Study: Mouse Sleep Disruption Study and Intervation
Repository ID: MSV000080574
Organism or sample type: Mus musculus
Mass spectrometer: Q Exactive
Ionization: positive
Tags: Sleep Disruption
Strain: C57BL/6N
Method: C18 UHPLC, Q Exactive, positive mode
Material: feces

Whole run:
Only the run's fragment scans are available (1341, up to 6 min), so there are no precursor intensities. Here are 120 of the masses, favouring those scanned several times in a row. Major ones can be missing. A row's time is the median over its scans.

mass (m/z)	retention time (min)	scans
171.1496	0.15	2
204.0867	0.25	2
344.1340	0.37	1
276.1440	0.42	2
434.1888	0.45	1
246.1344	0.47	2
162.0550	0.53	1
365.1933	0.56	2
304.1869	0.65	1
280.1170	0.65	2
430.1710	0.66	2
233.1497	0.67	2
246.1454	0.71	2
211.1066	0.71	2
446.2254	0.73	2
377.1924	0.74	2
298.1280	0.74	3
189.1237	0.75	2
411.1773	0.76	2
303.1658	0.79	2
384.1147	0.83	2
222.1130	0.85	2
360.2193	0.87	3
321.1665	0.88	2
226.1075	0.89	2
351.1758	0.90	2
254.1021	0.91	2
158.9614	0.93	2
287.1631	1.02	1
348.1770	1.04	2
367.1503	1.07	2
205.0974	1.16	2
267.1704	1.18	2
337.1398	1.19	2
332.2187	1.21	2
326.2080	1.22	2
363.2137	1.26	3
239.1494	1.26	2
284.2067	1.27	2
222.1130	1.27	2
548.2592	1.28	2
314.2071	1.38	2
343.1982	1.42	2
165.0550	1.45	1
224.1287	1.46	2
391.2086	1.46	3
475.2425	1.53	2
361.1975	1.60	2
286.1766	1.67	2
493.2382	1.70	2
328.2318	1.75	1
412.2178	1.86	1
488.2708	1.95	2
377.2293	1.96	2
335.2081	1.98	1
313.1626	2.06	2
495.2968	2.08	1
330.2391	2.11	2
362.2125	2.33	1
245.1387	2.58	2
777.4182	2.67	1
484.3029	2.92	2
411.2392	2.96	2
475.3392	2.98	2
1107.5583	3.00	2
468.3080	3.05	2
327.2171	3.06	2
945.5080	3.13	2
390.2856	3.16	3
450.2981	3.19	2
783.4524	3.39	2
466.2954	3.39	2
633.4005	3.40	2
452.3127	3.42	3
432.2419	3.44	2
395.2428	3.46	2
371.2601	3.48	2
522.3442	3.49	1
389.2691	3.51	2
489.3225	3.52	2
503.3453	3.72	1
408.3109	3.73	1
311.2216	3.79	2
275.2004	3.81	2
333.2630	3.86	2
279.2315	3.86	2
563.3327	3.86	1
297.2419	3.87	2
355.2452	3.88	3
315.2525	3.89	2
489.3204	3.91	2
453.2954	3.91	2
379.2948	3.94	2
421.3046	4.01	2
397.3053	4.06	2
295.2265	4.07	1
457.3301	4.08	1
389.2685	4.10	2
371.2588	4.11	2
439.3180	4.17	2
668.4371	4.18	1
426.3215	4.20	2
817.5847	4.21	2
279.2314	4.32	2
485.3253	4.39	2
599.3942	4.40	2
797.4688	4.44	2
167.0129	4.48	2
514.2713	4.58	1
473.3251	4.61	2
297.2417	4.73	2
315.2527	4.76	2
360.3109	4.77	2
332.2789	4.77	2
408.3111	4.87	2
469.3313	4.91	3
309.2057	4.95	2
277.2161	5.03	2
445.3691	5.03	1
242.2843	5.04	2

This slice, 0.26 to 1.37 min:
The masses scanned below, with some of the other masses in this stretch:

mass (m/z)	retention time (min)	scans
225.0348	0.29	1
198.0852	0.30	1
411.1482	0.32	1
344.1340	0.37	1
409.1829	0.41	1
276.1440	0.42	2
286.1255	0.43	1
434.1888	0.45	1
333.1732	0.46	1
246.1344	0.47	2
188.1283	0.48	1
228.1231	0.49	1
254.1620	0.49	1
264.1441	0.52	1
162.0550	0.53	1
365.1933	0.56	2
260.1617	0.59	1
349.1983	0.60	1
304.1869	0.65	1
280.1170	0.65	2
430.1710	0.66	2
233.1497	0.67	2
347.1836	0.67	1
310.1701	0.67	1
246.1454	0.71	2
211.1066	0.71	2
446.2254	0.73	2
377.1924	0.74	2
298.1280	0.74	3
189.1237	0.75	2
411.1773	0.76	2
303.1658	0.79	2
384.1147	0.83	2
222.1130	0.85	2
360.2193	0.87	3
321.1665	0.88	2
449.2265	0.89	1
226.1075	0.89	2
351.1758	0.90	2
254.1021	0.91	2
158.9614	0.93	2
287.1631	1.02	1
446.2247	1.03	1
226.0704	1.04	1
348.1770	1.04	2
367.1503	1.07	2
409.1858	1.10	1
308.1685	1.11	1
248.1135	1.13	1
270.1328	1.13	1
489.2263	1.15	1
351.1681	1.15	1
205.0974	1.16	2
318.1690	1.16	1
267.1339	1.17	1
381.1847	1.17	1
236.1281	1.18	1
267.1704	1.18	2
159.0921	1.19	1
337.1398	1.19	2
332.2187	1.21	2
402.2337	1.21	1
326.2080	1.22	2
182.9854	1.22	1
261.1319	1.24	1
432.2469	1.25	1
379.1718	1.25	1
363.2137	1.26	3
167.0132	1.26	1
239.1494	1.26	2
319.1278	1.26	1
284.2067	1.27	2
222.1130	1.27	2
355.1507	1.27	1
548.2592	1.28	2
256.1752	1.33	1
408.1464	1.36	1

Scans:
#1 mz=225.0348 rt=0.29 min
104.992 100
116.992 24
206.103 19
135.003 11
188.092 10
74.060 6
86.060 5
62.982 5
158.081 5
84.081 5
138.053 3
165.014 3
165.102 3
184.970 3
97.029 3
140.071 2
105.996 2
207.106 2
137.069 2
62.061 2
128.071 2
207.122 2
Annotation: Formula candidates: C5H9N2O8+ 0.29.

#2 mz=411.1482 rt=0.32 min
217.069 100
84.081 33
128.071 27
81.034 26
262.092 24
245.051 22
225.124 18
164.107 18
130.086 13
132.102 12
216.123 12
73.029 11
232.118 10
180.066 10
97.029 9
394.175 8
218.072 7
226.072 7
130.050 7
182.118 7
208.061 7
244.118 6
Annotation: Small ions: 130.050 C5H8NO3+, 84.081 C5H10N+, 73.029 C3H5O2+. Possible markers: 84.081 (lysine or pipecolate immonium).

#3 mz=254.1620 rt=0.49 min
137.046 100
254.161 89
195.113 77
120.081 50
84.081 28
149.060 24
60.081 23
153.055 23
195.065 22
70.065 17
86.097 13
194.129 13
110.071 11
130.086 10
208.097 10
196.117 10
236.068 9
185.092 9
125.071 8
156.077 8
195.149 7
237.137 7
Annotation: Best ion formula, uncertain: C10H24NO6+. This spectrum alone may not be enough to confirm it.

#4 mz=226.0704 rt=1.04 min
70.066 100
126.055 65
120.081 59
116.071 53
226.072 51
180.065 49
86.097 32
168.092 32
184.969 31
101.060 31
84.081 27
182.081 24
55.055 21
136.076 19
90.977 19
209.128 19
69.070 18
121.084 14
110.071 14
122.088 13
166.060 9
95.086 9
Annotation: Ion C10H12NO5+, likely [M+H]+ of C10H11NO5; structure open. (p = 0.84). Class: Carboxylic acids and derivatives.
Peaks:
m/z 55.055 C4H7+
m/z 69.070 C5H9+
m/z 70.066 C4H8N+
m/z 95.086 C7H11+
m/z 101.060 C5H9O2+
m/z 120.081 C8H10N+
m/z 126.055 C6H8NO2+
m/z 136.076 C8H10NO+ loss of C2H2O4
m/z 180.065 C9H10NO3+ loss of CH2O2
m/z 182.081 C9H12NO3+ loss of CO2
m/z 226.072 C10H12NO5+ precursor

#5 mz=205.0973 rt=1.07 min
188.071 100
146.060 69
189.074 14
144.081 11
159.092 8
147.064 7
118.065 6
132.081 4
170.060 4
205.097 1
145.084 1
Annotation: C11H12N2O2, seen as [M+H]+. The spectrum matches Tryptophan, O=C(O)C(N)Cc1c[nH]c2ccccc12 (MSI level 2). The spectrum does not separate it from O=C(O)CNCc1c[nH]c2ccccc12. Compound class: Organoheterocyclic compounds / Indoles and derivatives.
Peaks:
m/z 118.065 C8H8N+ loss of C3H5NO2
m/z 132.081 C9H10N+ loss of C2H3NO2
m/z 144.081 C10H10N+ loss of CH3NO2
m/z 146.060 C9H8NO+ loss of C2H5NO
m/z 159.092 C10H11N2+ loss of CH2O2
m/z 170.060 C11H8NO+ loss of H2O + NH3
m/z 188.071 C11H10NO2+ loss of NH3
m/z 205.097 C11H13N2O2+ precursor

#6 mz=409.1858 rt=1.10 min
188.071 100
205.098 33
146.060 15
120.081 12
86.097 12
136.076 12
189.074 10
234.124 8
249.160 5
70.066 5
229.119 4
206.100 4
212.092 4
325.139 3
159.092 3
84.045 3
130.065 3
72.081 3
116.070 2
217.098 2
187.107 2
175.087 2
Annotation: Elutes with scan 5, and the two masses fit one molecule, C11H12N2O2, as [M+H]+ there and [2M+H]+ here. Tentatively Tryptophan, NC(Cc1c[nH]c2ccccc12)C(=O)O (C11H12N2O2, [2M+H]+). Another ion of the same compound would help confirm this. (p = 0.52).
Peaks:
m/z 70.066 C4H8N+
m/z 86.097 C5H12N+
m/z 120.081 C8H10N+
m/z 136.076 C8H10NO+
m/z 146.060 C9H8NO+
m/z 188.071 C11H10NO2+
m/z 205.098 C11H13N2O2+
m/z 229.119 C10H17N2O4+
m/z 234.124 C12H16N3O2+
m/z 249.160 C14H21N2O2+

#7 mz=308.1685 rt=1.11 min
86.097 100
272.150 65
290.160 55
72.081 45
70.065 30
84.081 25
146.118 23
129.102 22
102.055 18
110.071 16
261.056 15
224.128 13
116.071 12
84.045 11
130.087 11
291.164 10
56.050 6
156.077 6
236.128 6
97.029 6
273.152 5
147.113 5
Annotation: Best ion formula, uncertain: C13H26NO7+. (p = 0.52).
Peaks:
m/z 56.050 C3H6N+
m/z 70.065 C4H8N+
m/z 72.081 C4H10N+
m/z 84.045 C4H6NO+
m/z 84.081 C5H10N+
m/z 86.097 C5H12N+
m/z 97.029 C5H5O2+
m/z 102.055 C4H8NO2+
m/z 116.071 C5H10NO2+
m/z 130.087 C6H12NO2+
m/z 146.118 C7H16NO2+
m/z 224.128 C12H18NO3+
m/z 236.128 C13H18NO3+
m/z 272.150 C13H22NO5+ loss of 2 H2O
m/z 290.160 C13H24NO6+ loss of H2O

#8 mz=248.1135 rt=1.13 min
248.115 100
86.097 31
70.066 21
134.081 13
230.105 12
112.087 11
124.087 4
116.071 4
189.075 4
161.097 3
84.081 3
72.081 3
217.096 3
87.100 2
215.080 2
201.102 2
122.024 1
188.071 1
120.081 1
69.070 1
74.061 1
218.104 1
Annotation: Best ion formula, uncertain: C11H14N5O2+. A better scan would help confirm this. (p = 0.70).
Peaks:
m/z 70.066 C4H8N+
m/z 72.081 C4H10N+
m/z 84.081 C5H10N+
m/z 112.087 C5H10N3+
m/z 116.071 C5H10NO2+
m/z 124.087 C6H10N3+
m/z 230.105 C11H12N5O+ loss of H2O
m/z 248.115 C11H14N5O2+ precursor

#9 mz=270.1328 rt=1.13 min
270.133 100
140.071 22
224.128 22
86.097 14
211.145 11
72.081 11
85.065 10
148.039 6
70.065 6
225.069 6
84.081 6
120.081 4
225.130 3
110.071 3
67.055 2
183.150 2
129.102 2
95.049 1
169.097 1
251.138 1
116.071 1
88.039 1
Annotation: Ion C13H20NO5+, likely [M+H]+ of C13H19NO5; structure open. (p = 0.77).
Peaks:
m/z 67.055 C5H7+
m/z 70.065 C4H8N+
m/z 72.081 C4H10N+
m/z 84.081 C5H10N+
m/z 85.065 C5H9O+
m/z 86.097 C5H12N+
m/z 88.039 C3H6NO2+
m/z 95.049 C6H7O+
m/z 116.071 C5H10NO2+
m/z 120.081 C8H10N+
m/z 140.071 C7H10NO2+
m/z 148.039 C8H6NO2+
m/z 224.128 C12H18NO3+ loss of CH2O2
m/z 270.133 C13H20NO5+ precursor

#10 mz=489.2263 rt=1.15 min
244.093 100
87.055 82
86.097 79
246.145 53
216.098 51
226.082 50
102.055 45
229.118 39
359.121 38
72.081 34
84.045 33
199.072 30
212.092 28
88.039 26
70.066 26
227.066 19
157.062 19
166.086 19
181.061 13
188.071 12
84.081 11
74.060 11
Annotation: Small ions: 102.055 C4H8NO2+, 88.039 C3H6NO2+, 87.055 C3H7N2O+, 86.097 C5H12N+, 84.081 C5H10N+, 84.045 C4H6NO+, 74.060 C3H8NO+, 72.081 C4H10N+, 70.066 C4H8N+. Possible markers: 86.097 (leucine or isoleucine immonium), 84.045 (glutamate or glutamine fragment), 70.066 (proline immonium).

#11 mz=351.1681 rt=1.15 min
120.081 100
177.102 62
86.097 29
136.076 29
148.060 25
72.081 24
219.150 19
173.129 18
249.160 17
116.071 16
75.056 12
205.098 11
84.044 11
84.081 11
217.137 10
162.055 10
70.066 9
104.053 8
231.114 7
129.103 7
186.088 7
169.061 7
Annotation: Ion C16H23N4O5+, likely [M+H]+ of C16H22N4O5; structure open. A better scan would help confirm this. (p = 0.82).
Peaks:
m/z 70.066 C4H8N+
m/z 72.081 C4H10N+
m/z 75.056 C2H7N2O+
m/z 84.044 C4H6NO+
m/z 84.081 C5H10N+
m/z 86.097 C5H12N+
m/z 116.071 C5H10NO2+
m/z 120.081 C8H10N+
m/z 129.103 C6H13N2O+
m/z 136.076 C8H10NO+
m/z 148.060 C5H10NO4+
m/z 162.055 C9H8NO2+
m/z 169.061 C7H9N2O3+
m/z 173.129 C8H17N2O2+
m/z 177.102 C10H13N2O+
m/z 186.088 C7H12N3O3+
m/z 205.098 C11H13N2O2+
m/z 219.150 C13H19N2O+
m/z 231.114 C13H15N2O2+
m/z 249.160 C14H21N2O2+
Chance of each structure for C16H22N4O5 [M+H]+:
Gly-Gln-Phe, NCC(=O)NC(CCC(N)=O)C(=O)NC(Cc1ccccc1)C(=O)O 33%
Gly-Phe-Gln, NCC(=O)NC(Cc1ccccc1)C(=O)NC(CCC(N)=O)C(=O)O 3%
not listed 64%

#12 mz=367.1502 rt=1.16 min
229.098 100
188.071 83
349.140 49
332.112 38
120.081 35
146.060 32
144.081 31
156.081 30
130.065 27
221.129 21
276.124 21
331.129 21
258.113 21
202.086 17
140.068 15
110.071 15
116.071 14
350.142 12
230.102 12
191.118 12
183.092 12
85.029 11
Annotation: Likely 1-beta-D-Glucopyranosyl-L-tryptophan, NC(Cc1cn(C2OC(CO)C(O)C(O)C2O)c2ccccc12)C(=O)O or a close isomer (C17H22N2O7, [M+H]+). (p = 0.83).
Peaks:
m/z 85.029 C4H5O2+
m/z 116.071 C5H10NO2+
m/z 120.081 C8H10N+
m/z 130.065 C9H8N+
m/z 144.081 C10H10N+
m/z 146.060 C9H8NO+
m/z 156.081 C11H10N+
m/z 183.092 C12H11N2+
m/z 188.071 C11H10NO2+
m/z 191.118 C11H15N2O+
m/z 202.086 C12H12NO2+
m/z 221.129 C12H17N2O2+
m/z 229.098 C13H13N2O2+
m/z 258.113 C15H16NO3+
m/z 276.124 C15H18NO4+ loss of C2H5NO3
m/z 331.129 C17H19N2O5+ loss of 2 H2O
m/z 332.112 C17H18NO6+ loss of H2O + NH3
m/z 349.140 C17H21N2O6+ loss of H2O

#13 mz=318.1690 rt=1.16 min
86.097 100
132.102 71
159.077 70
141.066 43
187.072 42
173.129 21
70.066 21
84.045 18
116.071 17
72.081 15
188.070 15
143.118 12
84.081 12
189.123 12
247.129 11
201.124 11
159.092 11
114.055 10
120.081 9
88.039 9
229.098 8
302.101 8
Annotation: Small ions: 159.092 C10H11N2+, 120.081 C8H10N+, 116.071 C5H10NO2+, 114.055 C5H8NO2+, 88.039 C3H6NO2+, 86.097 C5H12N+, 84.081 C5H10N+, 84.045 C4H6NO+, 72.081 C4H10N+, 70.066 C4H8N+. Possible markers: 86.097 (leucine or isoleucine immonium), 84.045 (glutamate or glutamine fragment), 70.066 (proline immonium).

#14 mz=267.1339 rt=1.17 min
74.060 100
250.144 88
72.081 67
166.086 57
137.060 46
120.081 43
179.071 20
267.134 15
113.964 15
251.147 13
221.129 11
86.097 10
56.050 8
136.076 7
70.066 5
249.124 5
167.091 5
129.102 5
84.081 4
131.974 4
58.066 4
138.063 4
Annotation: Likely H-Thr-Phe-OH, CC(O)C(N)C(=O)NC(Cc1ccccc1)C(=O)O or a close isomer (C13H18N2O4, [M+H]+). (p = 0.80). Class: Carboxylic acids and derivatives.
Peaks:
m/z 56.050 C3H6N+
m/z 58.066 C3H8N+
m/z 70.066 C4H8N+
m/z 72.081 C4H10N+
m/z 74.060 C3H8NO+
m/z 84.081 C5H10N+
m/z 86.097 C5H12N+
m/z 120.081 C8H10N+
m/z 129.102 C6H13N2O+
m/z 136.076 C8H10NO+
m/z 137.060 C8H9O2+
m/z 166.086 C9H12NO2+
m/z 179.071 C10H11O3+ loss of C3H8N2O
m/z 221.129 C12H17N2O2+ loss of CH2O2
m/z 249.124 C13H17N2O3+ loss of H2O
m/z 267.134 C13H19N2O4+ precursor

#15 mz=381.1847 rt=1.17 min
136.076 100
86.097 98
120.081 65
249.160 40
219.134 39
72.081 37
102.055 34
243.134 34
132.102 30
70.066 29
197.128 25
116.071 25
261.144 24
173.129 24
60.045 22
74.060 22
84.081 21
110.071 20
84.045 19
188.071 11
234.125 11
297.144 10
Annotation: Ion C15H29N2O9+, likely [M+H]+ of C15H28N2O9; structure open. (p = 0.73). Class: Carboxylic acids and derivatives.
Peaks:
m/z 60.045 C2H6NO+
m/z 70.066 C4H8N+
m/z 72.081 C4H10N+
m/z 74.060 C3H8NO+
m/z 84.045 C4H6NO+
m/z 84.081 C5H10N+
m/z 86.097 C5H12N+
m/z 102.055 C4H8NO2+
m/z 116.071 C5H10NO2+
m/z 120.081 C8H10N+
m/z 132.102 C6H14NO2+
m/z 136.076 C8H10NO+
m/z 173.129 C8H17N2O2+
m/z 188.071 C11H10NO2+
m/z 197.128 C10H17N2O2+
m/z 219.134 C9H19N2O4+
m/z 234.125 C14H18O3+•
m/z 243.134 C11H19N2O4+
m/z 249.160 C14H21N2O2+
m/z 261.144 C11H21N2O5+
m/z 297.144 C14H21N2O5+

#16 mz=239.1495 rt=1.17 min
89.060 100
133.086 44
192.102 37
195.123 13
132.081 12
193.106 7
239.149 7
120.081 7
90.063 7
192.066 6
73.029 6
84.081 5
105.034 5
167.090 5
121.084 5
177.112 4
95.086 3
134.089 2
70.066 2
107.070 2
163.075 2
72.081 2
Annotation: Tentatively pentaethylene glycol, OCCOCCOCCOCCOCCO or a related isomer (C10H22O6, [M+H]+). A better scan would help confirm this. (p = 0.52).
Peaks:
m/z 73.029 C3H5O2+
m/z 89.060 C4H9O2+
m/z 105.034 C7H5O+
m/z 133.086 C6H13O3+
m/z 177.112 C8H17O4+ loss of C2H6O2
m/z 195.123 C8H19O5+ loss of C2H4O
m/z 239.149 C10H23O6+ precursor
Chance of each structure for C10H22O6 [M+H]+:
pentaethylene glycol, OCCOCCOCCOCCOCCO 37%
not listed 63%

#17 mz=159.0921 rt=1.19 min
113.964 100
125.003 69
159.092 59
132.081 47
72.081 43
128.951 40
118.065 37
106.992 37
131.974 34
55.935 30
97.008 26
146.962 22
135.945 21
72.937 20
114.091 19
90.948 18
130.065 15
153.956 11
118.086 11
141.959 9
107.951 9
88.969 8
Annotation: Best ion formula, uncertain: C10H11N2+. Some main peaks are unassigned, so the spectrum may be mixed.

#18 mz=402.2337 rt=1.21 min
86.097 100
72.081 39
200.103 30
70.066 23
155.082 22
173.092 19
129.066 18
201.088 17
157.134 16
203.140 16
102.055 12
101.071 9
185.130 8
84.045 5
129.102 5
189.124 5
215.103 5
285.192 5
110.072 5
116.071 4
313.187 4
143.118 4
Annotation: Small ions: 102.055 C4H8NO2+, 101.071 C4H9N2O+, 86.097 C5H12N+, 84.045 C4H6NO+, 72.081 C4H10N+, 70.066 C4H8N+. Possible markers: 86.097 (leucine or isoleucine immonium), 70.066 (proline immonium).

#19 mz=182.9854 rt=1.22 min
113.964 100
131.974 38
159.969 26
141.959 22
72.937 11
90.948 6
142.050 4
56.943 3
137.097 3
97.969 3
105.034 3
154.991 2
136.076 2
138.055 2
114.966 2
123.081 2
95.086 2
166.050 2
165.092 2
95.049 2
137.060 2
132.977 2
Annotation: Reads as inorganic or metal-containing ion. (p = 0.80)

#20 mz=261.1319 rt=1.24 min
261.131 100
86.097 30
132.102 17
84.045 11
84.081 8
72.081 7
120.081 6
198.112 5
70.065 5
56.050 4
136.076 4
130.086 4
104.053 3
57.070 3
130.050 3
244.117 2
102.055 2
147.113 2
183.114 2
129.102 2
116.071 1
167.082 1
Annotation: Appears at about the same time as scan 16, and together they fit one molecule, C10H22O6, as [M+H]+ there and [M+Na]+ here. Without that clue: Small ions: 120.081 C8H10N+, 102.055 C4H8NO2+, 86.097 C5H12N+, 84.081 C5H10N+, 84.045 C4H6NO+, 72.081 C4H10N+, 70.065 C4H8N+, 57.070 C4H9+, 56.050 C3H6N+. Possible markers: 120.081 (phenylalanine immonium), 86.097 (leucine or isoleucine immonium), 84.081 (lysine or pipecolate immonium).

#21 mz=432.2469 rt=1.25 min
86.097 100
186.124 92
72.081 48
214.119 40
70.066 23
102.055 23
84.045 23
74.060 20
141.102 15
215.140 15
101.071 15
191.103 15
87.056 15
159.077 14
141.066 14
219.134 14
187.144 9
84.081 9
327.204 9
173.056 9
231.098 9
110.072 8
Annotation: Ion C18H34N5O7+, likely [M+H]+ of C18H33N5O7; structure open. A better scan would help confirm this. (p = 0.76).
Peaks:
m/z 70.066 C4H8N+
m/z 72.081 C4H10N+
m/z 74.060 C3H8NO+
m/z 84.045 C4H6NO+
m/z 84.081 C5H10N+
m/z 86.097 C5H12N+
m/z 87.056 C3H7N2O+
m/z 101.071 C4H9N2O+
m/z 102.055 C4H8NO2+
m/z 110.072 C5H8N3+
m/z 141.066 C6H9N2O2+
m/z 141.102 C7H13N2O+
m/z 159.077 C6H11N2O3+
m/z 173.056 C6H9N2O4+
m/z 186.124 C8H16N3O2+
m/z 187.144 C9H19N2O2+
m/z 191.103 C7H15N2O4+
m/z 214.119 C9H16N3O3+
m/z 215.140 C10H19N2O3+
m/z 219.134 C9H19N2O4+
m/z 231.098 C9H15N2O5+
m/z 327.204 C15H27N4O4+

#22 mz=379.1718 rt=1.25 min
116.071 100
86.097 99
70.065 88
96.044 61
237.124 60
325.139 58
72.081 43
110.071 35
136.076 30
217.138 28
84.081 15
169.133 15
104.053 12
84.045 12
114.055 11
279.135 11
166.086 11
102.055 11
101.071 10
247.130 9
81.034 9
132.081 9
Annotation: Formula candidates: C15H27N2O9+ 0.33. Neutral losses: 3 H2O to 325.139. Small ions: 132.081 C9H10N+, 116.071 C5H10NO2+, 114.055 C5H8NO2+, 102.055 C4H8NO2+, 101.071 C4H9N2O+, 86.097 C5H12N+, 84.081 C5H10N+, 84.045 C4H6NO+, 81.034 C5H5O+, 72.081 C4H10N+, 70.065 C4H8N+. Possible markers: 86.097 (leucine or isoleucine immonium), 84.081 (lysine or pipecolate immonium), 70.065 (proline immonium).

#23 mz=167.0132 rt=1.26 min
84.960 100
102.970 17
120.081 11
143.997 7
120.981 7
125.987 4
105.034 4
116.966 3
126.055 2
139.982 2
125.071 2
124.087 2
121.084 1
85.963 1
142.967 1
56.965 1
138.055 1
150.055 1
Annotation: Likely calcium adduct ion: CaC5H7N2O2+. (p = 0.86)

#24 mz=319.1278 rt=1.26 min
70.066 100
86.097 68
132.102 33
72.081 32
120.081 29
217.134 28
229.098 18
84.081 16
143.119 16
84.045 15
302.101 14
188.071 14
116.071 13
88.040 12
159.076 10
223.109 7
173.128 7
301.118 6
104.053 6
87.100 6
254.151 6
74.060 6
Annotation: Best ion formula, uncertain: C16H19N2O5+. A better scan would help confirm this. (p = 0.58).
Peaks:
m/z 70.066 C4H8N+
m/z 72.081 C4H10N+
m/z 74.060 C3H8NO+
m/z 84.045 C4H6NO+
m/z 84.081 C5H10N+
m/z 86.097 C5H12N+
m/z 88.040 C3H6NO2+
m/z 116.071 C5H10NO2+
m/z 120.081 C8H10N+
m/z 132.102 C6H14NO2+
m/z 159.076 C6H11N2O3+
m/z 188.071 C11H10NO2+
m/z 217.134 C13H17N2O+
m/z 223.109 C11H15N2O3+ loss of C5H4O2
m/z 229.098 C13H13N2O2+ loss of C3H6O3
m/z 301.118 C16H17N2O4+ loss of H2O
m/z 302.101 C16H16NO5+ loss of NH3

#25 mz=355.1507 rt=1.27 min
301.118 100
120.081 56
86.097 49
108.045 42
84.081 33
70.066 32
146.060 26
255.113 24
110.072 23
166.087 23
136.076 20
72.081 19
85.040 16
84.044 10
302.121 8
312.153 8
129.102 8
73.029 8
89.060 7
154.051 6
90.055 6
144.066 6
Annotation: Best ion formula, uncertain: C16H23N2O7+. A better scan would help confirm this. (p = 0.63).
Peaks:
m/z 70.066 C4H8N+
m/z 72.081 C4H10N+
m/z 73.029 C3H5O2+
m/z 84.044 C4H6NO+
m/z 84.081 C5H10N+
m/z 85.040 C3H5N2O+
m/z 86.097 C5H12N+
m/z 89.060 C4H9O2+
m/z 90.055 C3H8NO2+
m/z 108.045 C6H6NO+
m/z 120.081 C8H10N+
m/z 129.102 C6H13N2O+
m/z 136.076 C8H10NO+
m/z 144.066 C6H10NO3+
m/z 146.060 C9H8NO+
m/z 154.051 C7H8NO3+
m/z 166.087 C9H12NO2+
m/z 255.113 C15H15N2O2+
m/z 301.118 C16H17N2O4+ loss of 3 H2O

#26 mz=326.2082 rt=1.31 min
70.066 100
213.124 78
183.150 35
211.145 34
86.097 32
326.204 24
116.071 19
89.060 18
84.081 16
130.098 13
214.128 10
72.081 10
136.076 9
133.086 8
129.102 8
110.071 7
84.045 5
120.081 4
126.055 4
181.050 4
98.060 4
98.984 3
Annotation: Tentatively Ile-Pro-Pro, CCC(C)C(N)C(=O)N1CCCC1C(=O)N1CCCC1C(=O)O or a related isomer (C16H27N3O4, [M+H]+). (p = 0.55). Class: Polypeptides.
Peaks:
m/z 70.066 C4H8N+
m/z 72.081 C4H10N+
m/z 84.045 C4H6NO+
m/z 84.081 C5H10N+
m/z 86.097 C5H12N+
m/z 110.071 C5H8N3+
m/z 116.071 C5H10NO2+
m/z 120.081 C8H10N+
m/z 126.055 C6H8NO2+
m/z 129.102 C6H13N2O+
m/z 130.098 C5H12N3O+
m/z 136.076 C8H10NO+
m/z 181.050 C9H9O4+
m/z 183.150 C10H19N2O+
m/z 211.145 C11H19N2O2+
m/z 213.124 C10H17N2O3+

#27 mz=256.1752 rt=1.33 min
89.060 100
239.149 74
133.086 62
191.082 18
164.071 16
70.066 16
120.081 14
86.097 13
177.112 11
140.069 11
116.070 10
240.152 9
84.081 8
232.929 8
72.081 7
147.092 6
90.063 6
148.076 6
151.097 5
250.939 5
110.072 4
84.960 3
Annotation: Appears at about the same time as scan 16, and together they fit one molecule, C10H22O6, as [M+H]+ there and [M+NH4]+ here. Likely pentaethylene glycol, OCCOCCOCCOCCOCCO (C10H22O6, [M+NH4]+). (p = 0.85). Class: Organooxygen compounds.
Peaks:
m/z 89.060 C4H9O2+ from *CCOCCO
m/z 133.086 C6H13O3+ from *CCOCCOCCO
m/z 151.097 C6H15O4+ from *OCCOCCOCCO
m/z 177.112 C8H17O4+ from *CCOCCOCCOCCO
m/z 239.149 C10H23O6+ loss of NH3
Chance of each structure for C10H22O6 [M+NH4]+:
pentaethylene glycol, OCCOCCOCCOCCOCCO 85%
not listed 15%

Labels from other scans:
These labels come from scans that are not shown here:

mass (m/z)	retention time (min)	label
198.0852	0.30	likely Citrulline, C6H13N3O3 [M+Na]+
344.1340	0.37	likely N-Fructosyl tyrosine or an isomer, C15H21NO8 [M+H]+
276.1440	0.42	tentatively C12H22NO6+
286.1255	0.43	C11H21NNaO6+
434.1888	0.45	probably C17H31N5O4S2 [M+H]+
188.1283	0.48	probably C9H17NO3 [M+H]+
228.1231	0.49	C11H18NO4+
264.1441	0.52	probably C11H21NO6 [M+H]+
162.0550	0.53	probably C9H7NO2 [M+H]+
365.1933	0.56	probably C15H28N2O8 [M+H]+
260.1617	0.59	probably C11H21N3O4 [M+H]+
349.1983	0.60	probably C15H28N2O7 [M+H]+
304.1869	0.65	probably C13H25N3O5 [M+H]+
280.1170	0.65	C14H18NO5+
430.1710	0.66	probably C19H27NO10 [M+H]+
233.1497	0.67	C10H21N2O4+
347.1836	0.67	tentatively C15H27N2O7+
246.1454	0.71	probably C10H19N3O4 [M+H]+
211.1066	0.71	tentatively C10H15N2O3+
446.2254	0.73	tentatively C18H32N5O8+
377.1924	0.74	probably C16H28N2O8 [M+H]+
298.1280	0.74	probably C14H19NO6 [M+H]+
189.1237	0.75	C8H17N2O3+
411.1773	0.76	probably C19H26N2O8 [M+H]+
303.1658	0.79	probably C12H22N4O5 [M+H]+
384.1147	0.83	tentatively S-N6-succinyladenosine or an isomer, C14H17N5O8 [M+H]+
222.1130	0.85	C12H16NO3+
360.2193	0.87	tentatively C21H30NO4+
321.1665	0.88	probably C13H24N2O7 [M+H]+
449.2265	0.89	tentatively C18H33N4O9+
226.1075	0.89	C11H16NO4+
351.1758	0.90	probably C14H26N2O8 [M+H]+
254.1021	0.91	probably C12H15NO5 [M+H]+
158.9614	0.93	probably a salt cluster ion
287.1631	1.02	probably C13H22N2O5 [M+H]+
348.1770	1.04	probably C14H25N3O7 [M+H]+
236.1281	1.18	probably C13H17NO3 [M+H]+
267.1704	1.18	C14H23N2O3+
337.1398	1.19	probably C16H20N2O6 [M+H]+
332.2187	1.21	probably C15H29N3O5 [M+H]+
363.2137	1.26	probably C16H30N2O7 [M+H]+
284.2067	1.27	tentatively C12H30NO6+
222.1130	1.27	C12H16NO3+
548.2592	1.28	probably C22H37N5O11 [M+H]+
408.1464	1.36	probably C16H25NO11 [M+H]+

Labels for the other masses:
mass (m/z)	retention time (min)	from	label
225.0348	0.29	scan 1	not assigned
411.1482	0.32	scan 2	not assigned
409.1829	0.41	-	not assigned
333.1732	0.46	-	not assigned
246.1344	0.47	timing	probably [M+H-H2O]+ of the molecule that gives 264.1441 (C11H21NO6)
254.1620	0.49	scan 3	tentatively C10H24NO6+
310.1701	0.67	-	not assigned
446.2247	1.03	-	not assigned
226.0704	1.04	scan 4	probably C10H11NO5 [M+H]+
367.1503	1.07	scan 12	likely 1-beta-D-Glucopyranosyl-L-tryptophan or an isomer, C17H22N2O7 [M+H]+
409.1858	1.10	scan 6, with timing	probably [2M+H]+ of the molecule that gives 205.0974 (putatively Tryptophan or an isomer)
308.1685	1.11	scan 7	tentatively C13H26NO7+
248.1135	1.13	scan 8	tentatively C11H14N5O2+
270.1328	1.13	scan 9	probably C13H19NO5 [M+H]+
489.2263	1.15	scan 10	not assigned
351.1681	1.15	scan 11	probably C16H22N4O5 [M+H]+
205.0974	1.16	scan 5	putatively Tryptophan or an isomer, C11H12N2O2 [M+H]+
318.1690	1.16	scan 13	not assigned
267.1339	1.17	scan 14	likely H-Thr-Phe-OH or an isomer, C13H18N2O4 [M+H]+
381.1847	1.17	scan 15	probably C15H28N2O9 [M+H]+
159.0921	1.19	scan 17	tentatively C10H11N2+ (the spectrum may be mixed)
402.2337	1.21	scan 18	not assigned
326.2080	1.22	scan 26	tentatively Ile-Pro-Pro or an isomer, C16H27N3O4 [M+H]+
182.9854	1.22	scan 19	probably an inorganic or metal-containing ion
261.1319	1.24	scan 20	not assigned
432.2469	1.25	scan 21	probably C18H33N5O7 [M+H]+
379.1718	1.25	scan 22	not assigned
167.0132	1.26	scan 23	probably a calcium adduct ion
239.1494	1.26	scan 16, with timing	probably [M+H]+ of the molecule that gives 256.1752 (likely pentaethylene glycol), usually a lab contaminant
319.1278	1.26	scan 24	tentatively C16H19N2O5+
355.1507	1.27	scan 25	tentatively C16H23N2O7+
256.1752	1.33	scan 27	likely pentaethylene glycol, C10H22O6 [M+NH4]+, usually a lab contaminant

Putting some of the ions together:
- At 0.52 min, 2 masses probably come from one molecule, C11H21NO6: 264.1441 [M+H]+ and 246.1344 [M+H-H2O]+.
- At 1.16 min, 2 masses probably come from one molecule, putatively Tryptophan or an isomer (C11H12N2O2): 205.0974 [M+H]+ and 409.1858 [2M+H]+.
- At 1.33 min, 2 masses probably come from one molecule, likely pentaethylene glycol (C10H22O6), usually a lab contaminant: 256.1752 [M+NH4]+ and 239.1494 [M+H]+.